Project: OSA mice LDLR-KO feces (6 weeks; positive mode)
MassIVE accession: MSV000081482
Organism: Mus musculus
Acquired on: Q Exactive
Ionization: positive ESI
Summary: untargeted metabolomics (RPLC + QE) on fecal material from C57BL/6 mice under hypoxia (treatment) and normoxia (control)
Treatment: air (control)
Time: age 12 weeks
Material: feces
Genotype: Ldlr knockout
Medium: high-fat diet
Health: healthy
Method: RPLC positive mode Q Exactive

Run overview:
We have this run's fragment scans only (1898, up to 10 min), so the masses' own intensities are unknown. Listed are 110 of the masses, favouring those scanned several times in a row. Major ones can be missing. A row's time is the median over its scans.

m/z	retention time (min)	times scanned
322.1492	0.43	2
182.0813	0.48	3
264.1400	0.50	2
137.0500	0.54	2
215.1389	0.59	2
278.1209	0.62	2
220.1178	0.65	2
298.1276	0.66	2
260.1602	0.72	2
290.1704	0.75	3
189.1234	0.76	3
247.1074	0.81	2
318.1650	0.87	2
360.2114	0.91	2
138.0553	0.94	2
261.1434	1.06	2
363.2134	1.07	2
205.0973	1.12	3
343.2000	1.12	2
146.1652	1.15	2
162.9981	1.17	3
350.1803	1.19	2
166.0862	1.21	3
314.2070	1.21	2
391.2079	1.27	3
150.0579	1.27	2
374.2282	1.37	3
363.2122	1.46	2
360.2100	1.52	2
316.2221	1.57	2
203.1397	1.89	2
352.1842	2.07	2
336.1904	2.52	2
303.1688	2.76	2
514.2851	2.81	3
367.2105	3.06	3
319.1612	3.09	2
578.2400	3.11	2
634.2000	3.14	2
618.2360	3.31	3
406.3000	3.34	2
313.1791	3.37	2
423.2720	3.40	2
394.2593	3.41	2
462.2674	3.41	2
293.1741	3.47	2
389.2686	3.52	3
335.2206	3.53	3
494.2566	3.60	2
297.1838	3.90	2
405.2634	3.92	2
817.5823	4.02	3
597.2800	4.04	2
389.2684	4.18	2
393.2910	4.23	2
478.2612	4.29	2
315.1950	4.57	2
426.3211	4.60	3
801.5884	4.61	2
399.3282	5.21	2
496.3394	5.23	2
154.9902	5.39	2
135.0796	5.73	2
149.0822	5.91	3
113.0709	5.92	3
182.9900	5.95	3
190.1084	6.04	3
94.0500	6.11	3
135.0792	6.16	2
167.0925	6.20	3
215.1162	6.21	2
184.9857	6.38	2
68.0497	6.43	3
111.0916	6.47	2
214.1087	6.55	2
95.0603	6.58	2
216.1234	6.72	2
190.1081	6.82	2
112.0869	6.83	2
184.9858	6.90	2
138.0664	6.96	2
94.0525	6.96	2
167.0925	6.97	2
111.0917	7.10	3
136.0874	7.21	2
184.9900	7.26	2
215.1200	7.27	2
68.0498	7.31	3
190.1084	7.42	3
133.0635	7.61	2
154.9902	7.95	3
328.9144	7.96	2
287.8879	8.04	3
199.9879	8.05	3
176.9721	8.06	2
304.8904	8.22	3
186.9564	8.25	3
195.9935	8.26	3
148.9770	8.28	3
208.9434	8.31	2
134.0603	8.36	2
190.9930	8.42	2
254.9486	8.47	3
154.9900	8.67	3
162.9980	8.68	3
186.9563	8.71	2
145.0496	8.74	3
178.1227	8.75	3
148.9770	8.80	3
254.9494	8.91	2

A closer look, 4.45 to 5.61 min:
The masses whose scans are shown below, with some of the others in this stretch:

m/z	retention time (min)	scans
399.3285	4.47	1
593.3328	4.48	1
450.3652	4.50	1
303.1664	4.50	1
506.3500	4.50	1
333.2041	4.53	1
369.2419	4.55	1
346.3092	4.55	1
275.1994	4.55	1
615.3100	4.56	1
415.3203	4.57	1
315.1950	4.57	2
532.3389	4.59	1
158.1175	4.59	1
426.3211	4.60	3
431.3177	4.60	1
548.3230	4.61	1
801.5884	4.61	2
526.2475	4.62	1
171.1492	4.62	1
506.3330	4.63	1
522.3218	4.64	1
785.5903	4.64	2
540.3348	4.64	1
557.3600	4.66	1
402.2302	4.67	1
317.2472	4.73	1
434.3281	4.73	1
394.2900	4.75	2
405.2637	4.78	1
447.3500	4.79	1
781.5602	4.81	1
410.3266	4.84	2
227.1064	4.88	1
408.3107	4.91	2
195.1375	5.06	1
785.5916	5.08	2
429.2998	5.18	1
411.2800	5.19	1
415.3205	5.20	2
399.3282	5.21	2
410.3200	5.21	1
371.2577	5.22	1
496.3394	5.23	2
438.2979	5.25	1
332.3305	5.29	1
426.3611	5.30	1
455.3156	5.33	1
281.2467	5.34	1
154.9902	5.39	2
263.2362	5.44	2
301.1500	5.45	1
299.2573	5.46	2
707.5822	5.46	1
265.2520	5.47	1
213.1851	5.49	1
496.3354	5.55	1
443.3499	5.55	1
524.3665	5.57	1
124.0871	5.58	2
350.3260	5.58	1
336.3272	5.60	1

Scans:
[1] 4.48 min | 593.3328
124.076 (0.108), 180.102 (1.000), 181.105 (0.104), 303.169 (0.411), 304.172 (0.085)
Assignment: [M+H]+ of C33H44N4O6; best candidate, uncertain: Urobilinogen, CCC1=C(C)C(Cc2[nH]c(Cc3[nH]c(CC4NC(=O)C(C)=C4CC)c(C)c3CCC(=O)O)c(CCC(=O)O)c2C)NC1=O. Class: Tetrapyrroles and derivatives.
Ranked candidates for C33H44N4O6 [M+H]+: Urobilinogen, CCC1=C(C)C(Cc2[nH]c(Cc3[nH]c(CC4NC(=O)C(C)=C4CC)c(C)c3CCC(=O)O)c(CCC(=O)O)c2C)NC1=O, p=65%; CCC1=C(C)C(Cc2[nH]c(Cc3[nH]c(CC4NC(=O)C(CC)=C4C)c(C)c3CCC(=O)O)c(CCC(=O)O)c2C)NC1=O, p=6%; other, p=29%
Annotated peaks: 303.169 C17H23N2O3+; 180.102 C10H14NO2+; 124.076 C7H10NO+

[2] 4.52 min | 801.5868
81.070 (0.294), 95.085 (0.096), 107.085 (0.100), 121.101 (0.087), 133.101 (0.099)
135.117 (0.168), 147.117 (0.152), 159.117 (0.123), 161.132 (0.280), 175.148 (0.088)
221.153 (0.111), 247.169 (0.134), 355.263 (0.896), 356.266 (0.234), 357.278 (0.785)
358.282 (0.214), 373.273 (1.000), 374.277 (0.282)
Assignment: By mass alone: 161.132 C12H17+, 159.117 C12H15+, 147.117 C11H15+, 135.117 C10H15+, 133.101 C10H13+, 121.101 C9H13+, 107.085 C8H11+, 95.085 C7H11+, 81.070 C6H9+.

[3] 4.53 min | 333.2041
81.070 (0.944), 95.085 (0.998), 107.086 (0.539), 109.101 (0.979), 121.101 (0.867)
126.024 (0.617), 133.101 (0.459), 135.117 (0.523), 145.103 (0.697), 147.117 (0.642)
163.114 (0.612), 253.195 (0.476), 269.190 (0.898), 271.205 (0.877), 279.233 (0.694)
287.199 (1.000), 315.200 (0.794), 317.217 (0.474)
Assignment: Neutral losses: CH2O2 to 287.199, CH2O2 + H2O to 269.190. By mass alone: 147.117 C11H15+, 135.117 C10H15+, 133.101 C10H13+, 121.101 C9H13+, 109.101 C8H13+, 107.086 C8H11+, 95.085 C7H11+, 81.070 C6H9+. Tentative formulas, best first: C20H29O4+ 0.23. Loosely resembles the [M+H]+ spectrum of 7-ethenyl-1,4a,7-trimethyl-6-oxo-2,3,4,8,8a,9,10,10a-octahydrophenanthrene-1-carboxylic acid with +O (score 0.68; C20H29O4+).

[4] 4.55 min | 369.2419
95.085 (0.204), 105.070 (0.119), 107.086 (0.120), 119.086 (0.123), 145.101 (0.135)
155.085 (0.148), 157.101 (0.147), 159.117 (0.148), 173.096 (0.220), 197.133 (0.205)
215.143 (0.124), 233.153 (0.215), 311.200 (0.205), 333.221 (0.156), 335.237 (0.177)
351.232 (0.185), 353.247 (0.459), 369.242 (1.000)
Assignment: Ion formula C24H33O3+; adduct and structure open. Class: Steroids and steroid derivatives.
Annotated peaks: 369.242 C24H33O3+ precursor; 351.232 C24H31O2+ loss of H2O; 333.221 C24H29O+ loss of 2 H2O; 311.200 C21H27O2+ loss of C3H6O; 233.153 C15H21O2+; 215.143 C15H19O+; 197.133 C15H17+; 173.096 C12H13O+; 159.117 C12H15+; 157.101 C12H13+; 155.085 C12H11+; 145.101 C11H13+; 119.086 C9H11+; 107.086 C8H11+; 105.070 C8H9+; 95.085 C7H11+

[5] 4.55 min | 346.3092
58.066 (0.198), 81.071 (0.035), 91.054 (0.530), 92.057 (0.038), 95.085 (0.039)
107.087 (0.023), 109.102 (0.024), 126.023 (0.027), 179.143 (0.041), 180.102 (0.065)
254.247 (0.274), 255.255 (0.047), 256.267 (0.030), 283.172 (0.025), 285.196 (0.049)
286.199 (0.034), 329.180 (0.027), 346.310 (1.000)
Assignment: [M]+ of C23H40NO; a weak lead is CC(=O)CCCCCCCCCCCC[N+](C)(C)Cc1ccccc1 or something close to it. Class: Benzene and substituted derivatives.
Annotated peaks: 346.310 C23H40NO+ precursor; 254.247 C16H32NO+ loss of C7H8; 179.143 C12H19O+; 107.087 C8H11+; 95.085 C7H11+; 91.054 C7H7+; 81.071 C6H9+; 58.066 C3H8N+

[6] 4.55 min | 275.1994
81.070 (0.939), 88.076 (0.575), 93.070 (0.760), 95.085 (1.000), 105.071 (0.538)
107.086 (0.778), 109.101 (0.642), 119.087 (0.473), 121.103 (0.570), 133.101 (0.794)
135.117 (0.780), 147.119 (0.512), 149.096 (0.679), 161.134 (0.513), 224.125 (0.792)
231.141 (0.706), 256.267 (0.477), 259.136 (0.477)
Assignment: Ion formula C18H27O2+; adduct and structure open.

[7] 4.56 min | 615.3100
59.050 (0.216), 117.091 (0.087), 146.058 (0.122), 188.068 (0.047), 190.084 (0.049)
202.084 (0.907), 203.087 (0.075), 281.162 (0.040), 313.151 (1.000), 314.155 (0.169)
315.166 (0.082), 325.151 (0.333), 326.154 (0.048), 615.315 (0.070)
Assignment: Comes out with scan 1, and the two masses fit one molecule, C33H44N4O6, as [M+H]+ there and [M+Na]+ here. [M+Na]+ of C33H44N4O6; best candidate, uncertain: Urobilinogen, CCC1=C(C)C(Cc2[nH]c(Cc3[nH]c(CC4NC(=O)C(C)=C4CC)c(C)c3CCC(=O)O)c(CCC(=O)O)c2C)NC1=O. Class: Tetrapyrroles and derivatives.
Ranked candidates for C33H44N4O6 [M+Na]+: Urobilinogen, CCC1=C(C)C(Cc2[nH]c(Cc3[nH]c(CC4NC(=O)C(C)=C4CC)c(C)c3CCC(=O)O)c(CCC(=O)O)c2C)NC1=O, p=55%; CCC1=C(C)C(Cc2[nH]c(Cc3[nH]c(CC4NC(=O)C(CC)=C4C)c(C)c3CCC(=O)O)c(CCC(=O)O)c2C)NC1=O, p=16%; other, p=29%
Annotated peaks: 615.315 C33H44N4NaO6+ precursor; 202.084 C10H13NNaO2+; 190.084 C9H13NNaO2+; 188.068 C9H11NNaO2+; 146.058 C7H9NNaO+; 117.091 C6H13O2+; 59.050 C3H7O+

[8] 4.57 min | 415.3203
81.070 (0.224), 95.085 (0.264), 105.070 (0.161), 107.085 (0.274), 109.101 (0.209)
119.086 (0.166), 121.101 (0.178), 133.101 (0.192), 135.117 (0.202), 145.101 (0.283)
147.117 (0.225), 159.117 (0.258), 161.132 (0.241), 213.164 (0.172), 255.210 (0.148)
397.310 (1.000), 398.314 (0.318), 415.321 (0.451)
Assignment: [M+H-2H2O]+ of C27H46O5; probably trihydroxycholestanoic acid, CC(CCCC(C)C1CCC2C3C(O)CC4CC(O)CCC4(C)C3CC(O)C12C)C(=O)O or a near isomer. Class: Steroids and steroid derivatives.
Ranked candidates for C27H46O5 [M+H-2H2O]+: trihydroxycholestanoic acid, CC(CCCC(C)C1CCC2C3C(O)CC4CC(O)CCC4(C)C3CC(O)C12C)C(=O)O, p=21%; CC(CCCC(C)C1CC(O)C2C3C(O)CC4CC(O)CCC4(C)C3CCC12C)C(=O)O, p=6%; CCC1C(O)C2C(CC(O)C3(C)C(C(C)CC(C)C(=O)O)CCC23)C2(C)CCC(O)CC12, p=4%; other, p=69%
Annotated peaks: 415.321 C27H43O3+ precursor; 397.310 C27H41O2+ loss of H2O; 255.210 C19H27+; 213.164 C16H21+; 161.132 C12H17+; 159.117 C12H15+; 147.117 C11H15+; 145.101 C11H13+; 135.117 C10H15+; 133.101 C10H13+; 121.101 C9H13+; 119.086 C9H11+; 109.101 C8H13+; 107.085 C8H11+; 105.070 C8H9+; 95.085 C7H11+; 81.070 C6H9+

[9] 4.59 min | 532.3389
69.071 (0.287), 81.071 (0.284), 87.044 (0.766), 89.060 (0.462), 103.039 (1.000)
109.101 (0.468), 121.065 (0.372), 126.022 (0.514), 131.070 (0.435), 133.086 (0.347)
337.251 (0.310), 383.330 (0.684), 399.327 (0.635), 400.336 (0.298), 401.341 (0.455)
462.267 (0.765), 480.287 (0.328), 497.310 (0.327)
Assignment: By mass alone: 109.101 C8H13+, 103.039 C4H7O3+, 89.060 C4H9O2+, 87.044 C4H7O2+, 81.071 C6H9+, 69.071 C5H9+. Commonly read as 89.060 (polyethylene glycol unit), though other structures fit.

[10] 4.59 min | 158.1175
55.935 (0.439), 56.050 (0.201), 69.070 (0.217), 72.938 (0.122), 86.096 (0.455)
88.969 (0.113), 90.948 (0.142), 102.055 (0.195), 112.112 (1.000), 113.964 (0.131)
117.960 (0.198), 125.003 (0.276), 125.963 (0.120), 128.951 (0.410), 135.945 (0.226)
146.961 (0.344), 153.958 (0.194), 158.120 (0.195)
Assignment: C8H16NO2+; most likely C8H15NO2 as [M+H]+. No structure assigned. Much of the strong signal is not assigned to this ion.

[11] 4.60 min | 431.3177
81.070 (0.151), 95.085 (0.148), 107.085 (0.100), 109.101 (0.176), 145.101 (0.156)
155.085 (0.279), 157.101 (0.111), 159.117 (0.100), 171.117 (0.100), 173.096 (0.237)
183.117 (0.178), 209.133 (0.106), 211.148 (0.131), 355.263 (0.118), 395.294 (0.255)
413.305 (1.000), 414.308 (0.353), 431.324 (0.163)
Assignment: Ion formula C27H43O4+; adduct and structure open. This scan alone may not settle the call.
Annotated peaks: 413.305 C27H41O3+ loss of H2O; 395.294 C27H39O2+ loss of 2 H2O; 355.263 C24H35O2+ loss of C3H8O2; 211.148 C16H19+; 209.133 C16H17+; 183.117 C14H15+; 173.096 C12H13O+; 171.117 C13H15+; 159.117 C12H15+; 157.101 C12H13+; 155.085 C12H11+; 145.101 C11H13+; 109.101 C8H13+; 107.085 C8H11+; 95.085 C7H11+; 81.070 C6H9+

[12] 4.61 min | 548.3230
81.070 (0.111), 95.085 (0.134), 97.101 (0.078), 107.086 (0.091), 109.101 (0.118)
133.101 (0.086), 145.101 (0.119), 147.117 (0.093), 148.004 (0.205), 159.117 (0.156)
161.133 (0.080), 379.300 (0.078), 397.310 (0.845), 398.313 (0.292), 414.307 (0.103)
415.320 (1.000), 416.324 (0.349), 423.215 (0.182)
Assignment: Ion formula C27H50NO8S+; adduct and structure open.

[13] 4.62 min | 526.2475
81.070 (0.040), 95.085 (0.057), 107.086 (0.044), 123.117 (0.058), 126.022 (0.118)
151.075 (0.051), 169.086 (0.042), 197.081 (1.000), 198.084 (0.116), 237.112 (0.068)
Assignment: By mass alone: 123.117 C9H15+, 95.085 C7H11+.

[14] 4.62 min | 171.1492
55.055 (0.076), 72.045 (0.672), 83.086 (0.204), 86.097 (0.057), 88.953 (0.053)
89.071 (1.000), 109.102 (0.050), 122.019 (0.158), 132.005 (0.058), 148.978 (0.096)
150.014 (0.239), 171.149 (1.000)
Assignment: [M+H]+ of C9H18N2O; best candidate, uncertain: 3-Cyclohexyl-1,1-dimethylurea, CN(C)C(=O)NC1CCCCC1.
Ranked candidates for C9H18N2O [M+H]+: 3-Cyclohexyl-1,1-dimethylurea, CN(C)C(=O)NC1CCCCC1, p=62%; other, p=38%
Annotated peaks: 171.149 C9H19N2O+ precursor; 109.102 C8H13+ loss of CH6N2O; 89.071 C3H9N2O+ loss of C6H10; 86.097 C5H12N+ loss of C4H7NO; 83.086 C6H11+ loss of C3H8N2O; 72.045 C3H6NO+ loss of C6H13N; 55.055 C4H7+

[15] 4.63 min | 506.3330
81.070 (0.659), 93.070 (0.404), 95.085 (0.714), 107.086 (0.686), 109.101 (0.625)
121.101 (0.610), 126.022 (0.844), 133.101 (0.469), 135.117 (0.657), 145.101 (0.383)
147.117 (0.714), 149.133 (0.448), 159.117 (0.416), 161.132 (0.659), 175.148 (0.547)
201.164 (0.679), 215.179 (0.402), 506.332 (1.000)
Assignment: [M+H-2H2O]+ of C29H51NO6S; a weak lead is 3alpha,7alpha-dihydroxy-5beta-cholestan-26-oyl taurine, CC(CCCC(C)C1CCC2C3C(O)CC4CC(O)CCC4(C)C3CCC12C)C(=O)NCCS(=O)(=O)O or something close to it. Class: Steroids and steroid derivatives.
Ranked candidates for C29H51NO6S [M+H-2H2O]+: 3alpha,7alpha-dihydroxy-5beta-cholestan-26-oyl taurine, CC(CCCC(C)C1CCC2C3C(O)CC4CC(O)CCC4(C)C3CCC12C)C(=O)NCCS(=O)(=O)O, p=39%; other, p=61%
Annotated peaks: 506.332 C29H48NO4S+ precursor; 215.179 C16H23+; 201.164 C15H21+; 175.148 C13H19+; 161.132 C12H17+; 159.117 C12H15+; 149.133 C11H17+; 147.117 C11H15+; 145.101 C11H13+; 135.117 C10H15+; 133.101 C10H13+; 126.022 C2H8NO3S+; 121.101 C9H13+; 109.101 C8H13+; 107.086 C8H11+; 95.085 C7H11+; 93.070 C7H9+; 81.070 C6H9+

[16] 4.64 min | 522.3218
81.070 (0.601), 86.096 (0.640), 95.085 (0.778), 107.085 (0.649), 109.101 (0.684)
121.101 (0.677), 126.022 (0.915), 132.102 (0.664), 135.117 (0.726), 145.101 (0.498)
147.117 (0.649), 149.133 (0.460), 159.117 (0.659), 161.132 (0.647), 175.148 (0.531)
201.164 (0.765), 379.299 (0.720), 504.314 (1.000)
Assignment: Neutral losses: H2O to 504.314. By mass alone: 161.132 C12H17+, 159.117 C12H15+, 149.133 C11H17+, 147.117 C11H15+, 145.101 C11H13+, 135.117 C10H15+, 121.101 C9H13+, 109.101 C8H13+, 107.085 C8H11+, 95.085 C7H11+, 86.096 C5H12N+, 81.070 C6H9+. Tentative formulas, best first: C29H48NO5S+ 0.30.

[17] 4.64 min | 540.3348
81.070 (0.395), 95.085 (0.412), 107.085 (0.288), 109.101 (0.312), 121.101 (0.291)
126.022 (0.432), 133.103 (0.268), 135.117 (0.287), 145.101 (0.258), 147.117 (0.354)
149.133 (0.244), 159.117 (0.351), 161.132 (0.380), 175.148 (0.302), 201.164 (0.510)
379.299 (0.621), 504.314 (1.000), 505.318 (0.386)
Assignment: Ion formula C29H50NO6S+; adduct and structure open. Class: Steroids and steroid derivatives. This scan alone may not settle the call.
Annotated peaks: 504.314 C29H46NO4S+ loss of 2 H2O; 379.299 C27H39O+; 201.164 C15H21+; 175.148 C13H19+; 161.132 C12H17+; 159.117 C12H15+; 149.133 C11H17+; 147.117 C11H15+; 145.101 C11H13+; 135.117 C10H15+; 126.022 C2H8NO3S+; 121.101 C9H13+; 109.101 C8H13+; 107.085 C8H11+; 95.085 C7H11+; 81.070 C6H9+

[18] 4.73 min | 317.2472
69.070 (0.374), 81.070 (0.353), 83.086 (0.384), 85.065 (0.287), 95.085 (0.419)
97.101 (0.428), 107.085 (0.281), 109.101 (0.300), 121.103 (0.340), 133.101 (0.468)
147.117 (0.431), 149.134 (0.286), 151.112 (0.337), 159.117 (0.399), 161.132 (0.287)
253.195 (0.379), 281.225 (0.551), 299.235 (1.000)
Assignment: Tentative: pregnenolone (C21H32O2, [M+H]+), CC(=O)C1CCC2C3CC=C4CC(O)CCC4(C)C3CCC12C, or a close isomer. Class: Lipids and lipid-like molecules > Steroids and steroid derivatives.
Annotated peaks: 299.235 C21H31O+ loss of H2O; 281.225 C21H29+ loss of 2 H2O; 161.132 C12H17+; 159.117 C12H15+; 147.117 C11H15+; 133.101 C10H13+; 109.101 C8H13+; 107.085 C8H11+; 95.085 C7H11+; 85.065 C5H9O+; 83.086 C6H11+; 81.070 C6H9+; 69.070 C5H9+

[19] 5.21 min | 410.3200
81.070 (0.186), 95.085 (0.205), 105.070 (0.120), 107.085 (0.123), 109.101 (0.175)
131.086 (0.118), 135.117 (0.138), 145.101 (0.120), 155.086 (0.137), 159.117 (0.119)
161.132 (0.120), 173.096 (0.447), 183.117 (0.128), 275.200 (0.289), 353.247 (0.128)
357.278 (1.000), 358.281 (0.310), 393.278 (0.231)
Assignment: By mass alone: 161.132 C12H17+, 159.117 C12H15+, 155.086 C12H11+, 145.101 C11H13+, 135.117 C10H15+, 131.086 C10H11+, 109.101 C8H13+, 107.085 C8H11+, 105.070 C8H9+, 95.085 C7H11+, 81.070 C6H9+.

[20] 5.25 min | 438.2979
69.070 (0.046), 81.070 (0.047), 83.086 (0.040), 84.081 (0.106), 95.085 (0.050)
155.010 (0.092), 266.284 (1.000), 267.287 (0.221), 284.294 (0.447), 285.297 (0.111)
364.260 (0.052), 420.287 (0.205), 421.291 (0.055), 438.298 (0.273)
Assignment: C21H44NO6P, [M+H]+: LPE O-16:1 or an isomer (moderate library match). The chain is known only by its carbons and double bonds. Compound class: ether lysophosphatidylethanolamine.
Annotated peaks: 438.298 C21H45NO6P+ precursor; 420.287 C21H43NO5P+ loss of H2O; 364.260 C18H39NO4P+ loss of C3H6O2; 284.294 C18H38NO+; 266.284 C18H36N+; 155.010 C3H8O5P+; 95.085 C7H11+; 84.081 C5H10N+; 83.086 C6H11+; 81.070 C6H9+

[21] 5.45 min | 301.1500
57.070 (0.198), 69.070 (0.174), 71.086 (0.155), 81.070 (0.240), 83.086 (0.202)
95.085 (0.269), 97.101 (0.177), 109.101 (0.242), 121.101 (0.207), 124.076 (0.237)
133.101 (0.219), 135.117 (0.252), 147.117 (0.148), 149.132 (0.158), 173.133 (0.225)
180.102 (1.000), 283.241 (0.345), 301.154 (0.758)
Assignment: Best ion formula, uncertain: C15H22N2NaO3+. The call may need more than this one scan.
Annotated peaks: 301.154 C15H22N2NaO3+ precursor; 180.102 C10H14NO2+; 173.133 C13H17+; 149.132 C11H17+; 147.117 C11H15+; 135.117 C10H15+; 133.101 C10H13+; 124.076 C7H10NO+; 121.101 C9H13+; 109.101 C8H13+; 97.101 C7H13+; 95.085 C7H11+; 83.086 C6H11+; 81.070 C6H9+; 71.086 C5H11+; 69.070 C5H9+; 57.070 C4H9+

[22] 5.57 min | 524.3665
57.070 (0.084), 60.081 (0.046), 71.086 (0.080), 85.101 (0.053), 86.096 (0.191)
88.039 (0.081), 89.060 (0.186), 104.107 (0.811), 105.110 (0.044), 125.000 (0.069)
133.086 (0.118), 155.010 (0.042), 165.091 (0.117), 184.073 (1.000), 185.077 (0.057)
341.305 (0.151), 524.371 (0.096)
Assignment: By mass alone: 104.107 C5H14NO+, 89.060 C4H9O2+, 88.039 C3H6NO2+, 86.096 C5H12N+, 85.101 C6H13+, 71.086 C5H11+, 57.070 C4H9+. Commonly read as 104.107 (choline), 89.060 (polyethylene glycol unit), though other structures fit.

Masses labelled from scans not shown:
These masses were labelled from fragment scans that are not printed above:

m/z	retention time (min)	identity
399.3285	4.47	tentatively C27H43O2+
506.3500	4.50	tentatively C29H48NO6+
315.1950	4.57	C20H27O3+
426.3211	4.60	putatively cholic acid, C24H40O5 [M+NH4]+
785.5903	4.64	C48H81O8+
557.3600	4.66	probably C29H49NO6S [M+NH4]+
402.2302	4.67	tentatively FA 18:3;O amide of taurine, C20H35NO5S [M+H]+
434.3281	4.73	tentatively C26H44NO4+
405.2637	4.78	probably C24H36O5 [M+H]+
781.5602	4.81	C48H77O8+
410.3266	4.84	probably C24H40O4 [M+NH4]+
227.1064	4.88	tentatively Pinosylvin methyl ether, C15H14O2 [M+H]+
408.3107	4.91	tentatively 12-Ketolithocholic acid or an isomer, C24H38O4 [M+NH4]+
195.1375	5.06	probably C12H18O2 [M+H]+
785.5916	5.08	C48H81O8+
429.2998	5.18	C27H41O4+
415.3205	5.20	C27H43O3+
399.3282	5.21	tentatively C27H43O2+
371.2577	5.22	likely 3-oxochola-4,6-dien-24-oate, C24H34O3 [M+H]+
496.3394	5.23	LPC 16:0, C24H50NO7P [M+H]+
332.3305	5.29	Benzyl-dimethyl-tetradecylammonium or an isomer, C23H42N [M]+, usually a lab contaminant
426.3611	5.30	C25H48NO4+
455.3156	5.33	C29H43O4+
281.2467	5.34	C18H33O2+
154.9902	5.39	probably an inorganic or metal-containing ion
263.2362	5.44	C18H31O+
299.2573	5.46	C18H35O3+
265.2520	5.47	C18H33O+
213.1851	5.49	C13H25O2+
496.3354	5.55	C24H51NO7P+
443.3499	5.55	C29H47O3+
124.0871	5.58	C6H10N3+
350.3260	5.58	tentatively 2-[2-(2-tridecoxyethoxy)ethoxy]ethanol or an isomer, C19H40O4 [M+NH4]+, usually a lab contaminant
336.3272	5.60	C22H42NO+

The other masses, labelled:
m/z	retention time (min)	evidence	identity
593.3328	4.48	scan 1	tentatively Urobilinogen, C33H44N4O6 [M+H]+
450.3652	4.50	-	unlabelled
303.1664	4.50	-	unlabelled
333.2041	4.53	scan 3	unlabelled
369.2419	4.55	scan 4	C24H33O3+
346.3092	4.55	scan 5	tentatively CC(=O)CCCCCCCCCCCC[N+](C)(C)Cc1ccccc1 or an isomer, C23H40NO [M]+, usually a lab contaminant
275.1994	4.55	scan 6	probably C18H27O2+
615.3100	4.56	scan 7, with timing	probably [M+Na]+ of the molecule that gives 593.3328 (tentatively Urobilinogen)
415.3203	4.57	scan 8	likely trihydroxycholestanoic acid or an isomer, C27H46O5 [M+H-2H2O]+
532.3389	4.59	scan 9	unlabelled
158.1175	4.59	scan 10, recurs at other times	probably C8H15NO2 [M+H]+ (the spectrum may be mixed) (perhaps background, or a peak's tail)
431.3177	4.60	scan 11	probably C27H43O4+
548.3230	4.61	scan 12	probably C27H50NO8S+
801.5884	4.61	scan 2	unlabelled
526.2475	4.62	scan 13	unlabelled
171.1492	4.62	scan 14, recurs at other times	tentatively 3-Cyclohexyl-1,1-dimethylurea, C9H18N2O [M+H]+ (perhaps background, or a peak's tail)
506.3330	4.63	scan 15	tentatively 3alpha,7alpha-dihydroxy-5beta-cholestan-26-oyl taurine or an isomer, C29H51NO6S [M+H-2H2O]+
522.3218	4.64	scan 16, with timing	probably [M+H-H2O]+ of the molecule that gives 557.3600 (C29H49NO6S)
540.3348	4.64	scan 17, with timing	probably [M+H]+ of the molecule that gives 557.3600 (C29H49NO6S)
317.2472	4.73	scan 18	tentatively pregnenolone or an isomer, C21H32O2 [M+H]+
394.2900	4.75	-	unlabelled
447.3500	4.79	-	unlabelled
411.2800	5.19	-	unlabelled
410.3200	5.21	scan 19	unlabelled
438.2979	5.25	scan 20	tentatively LPE O-16:1 or an isomer, C21H44NO6P [M+H]+
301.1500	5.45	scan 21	tentatively C15H22N2NaO3+
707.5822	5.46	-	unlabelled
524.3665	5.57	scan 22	unlabelled

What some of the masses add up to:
- At 4.48 min, 2 masses probably come from one molecule, tentatively Urobilinogen (C33H44N4O6): 593.3328 [M+H]+ and 615.3100 [M+Na]+.
- At 4.66 min, 3 masses probably come from one molecule, C29H49NO6S: 557.3600 [M+NH4]+, 540.3348 [M+H]+ and 522.3218 [M+H-H2O]+.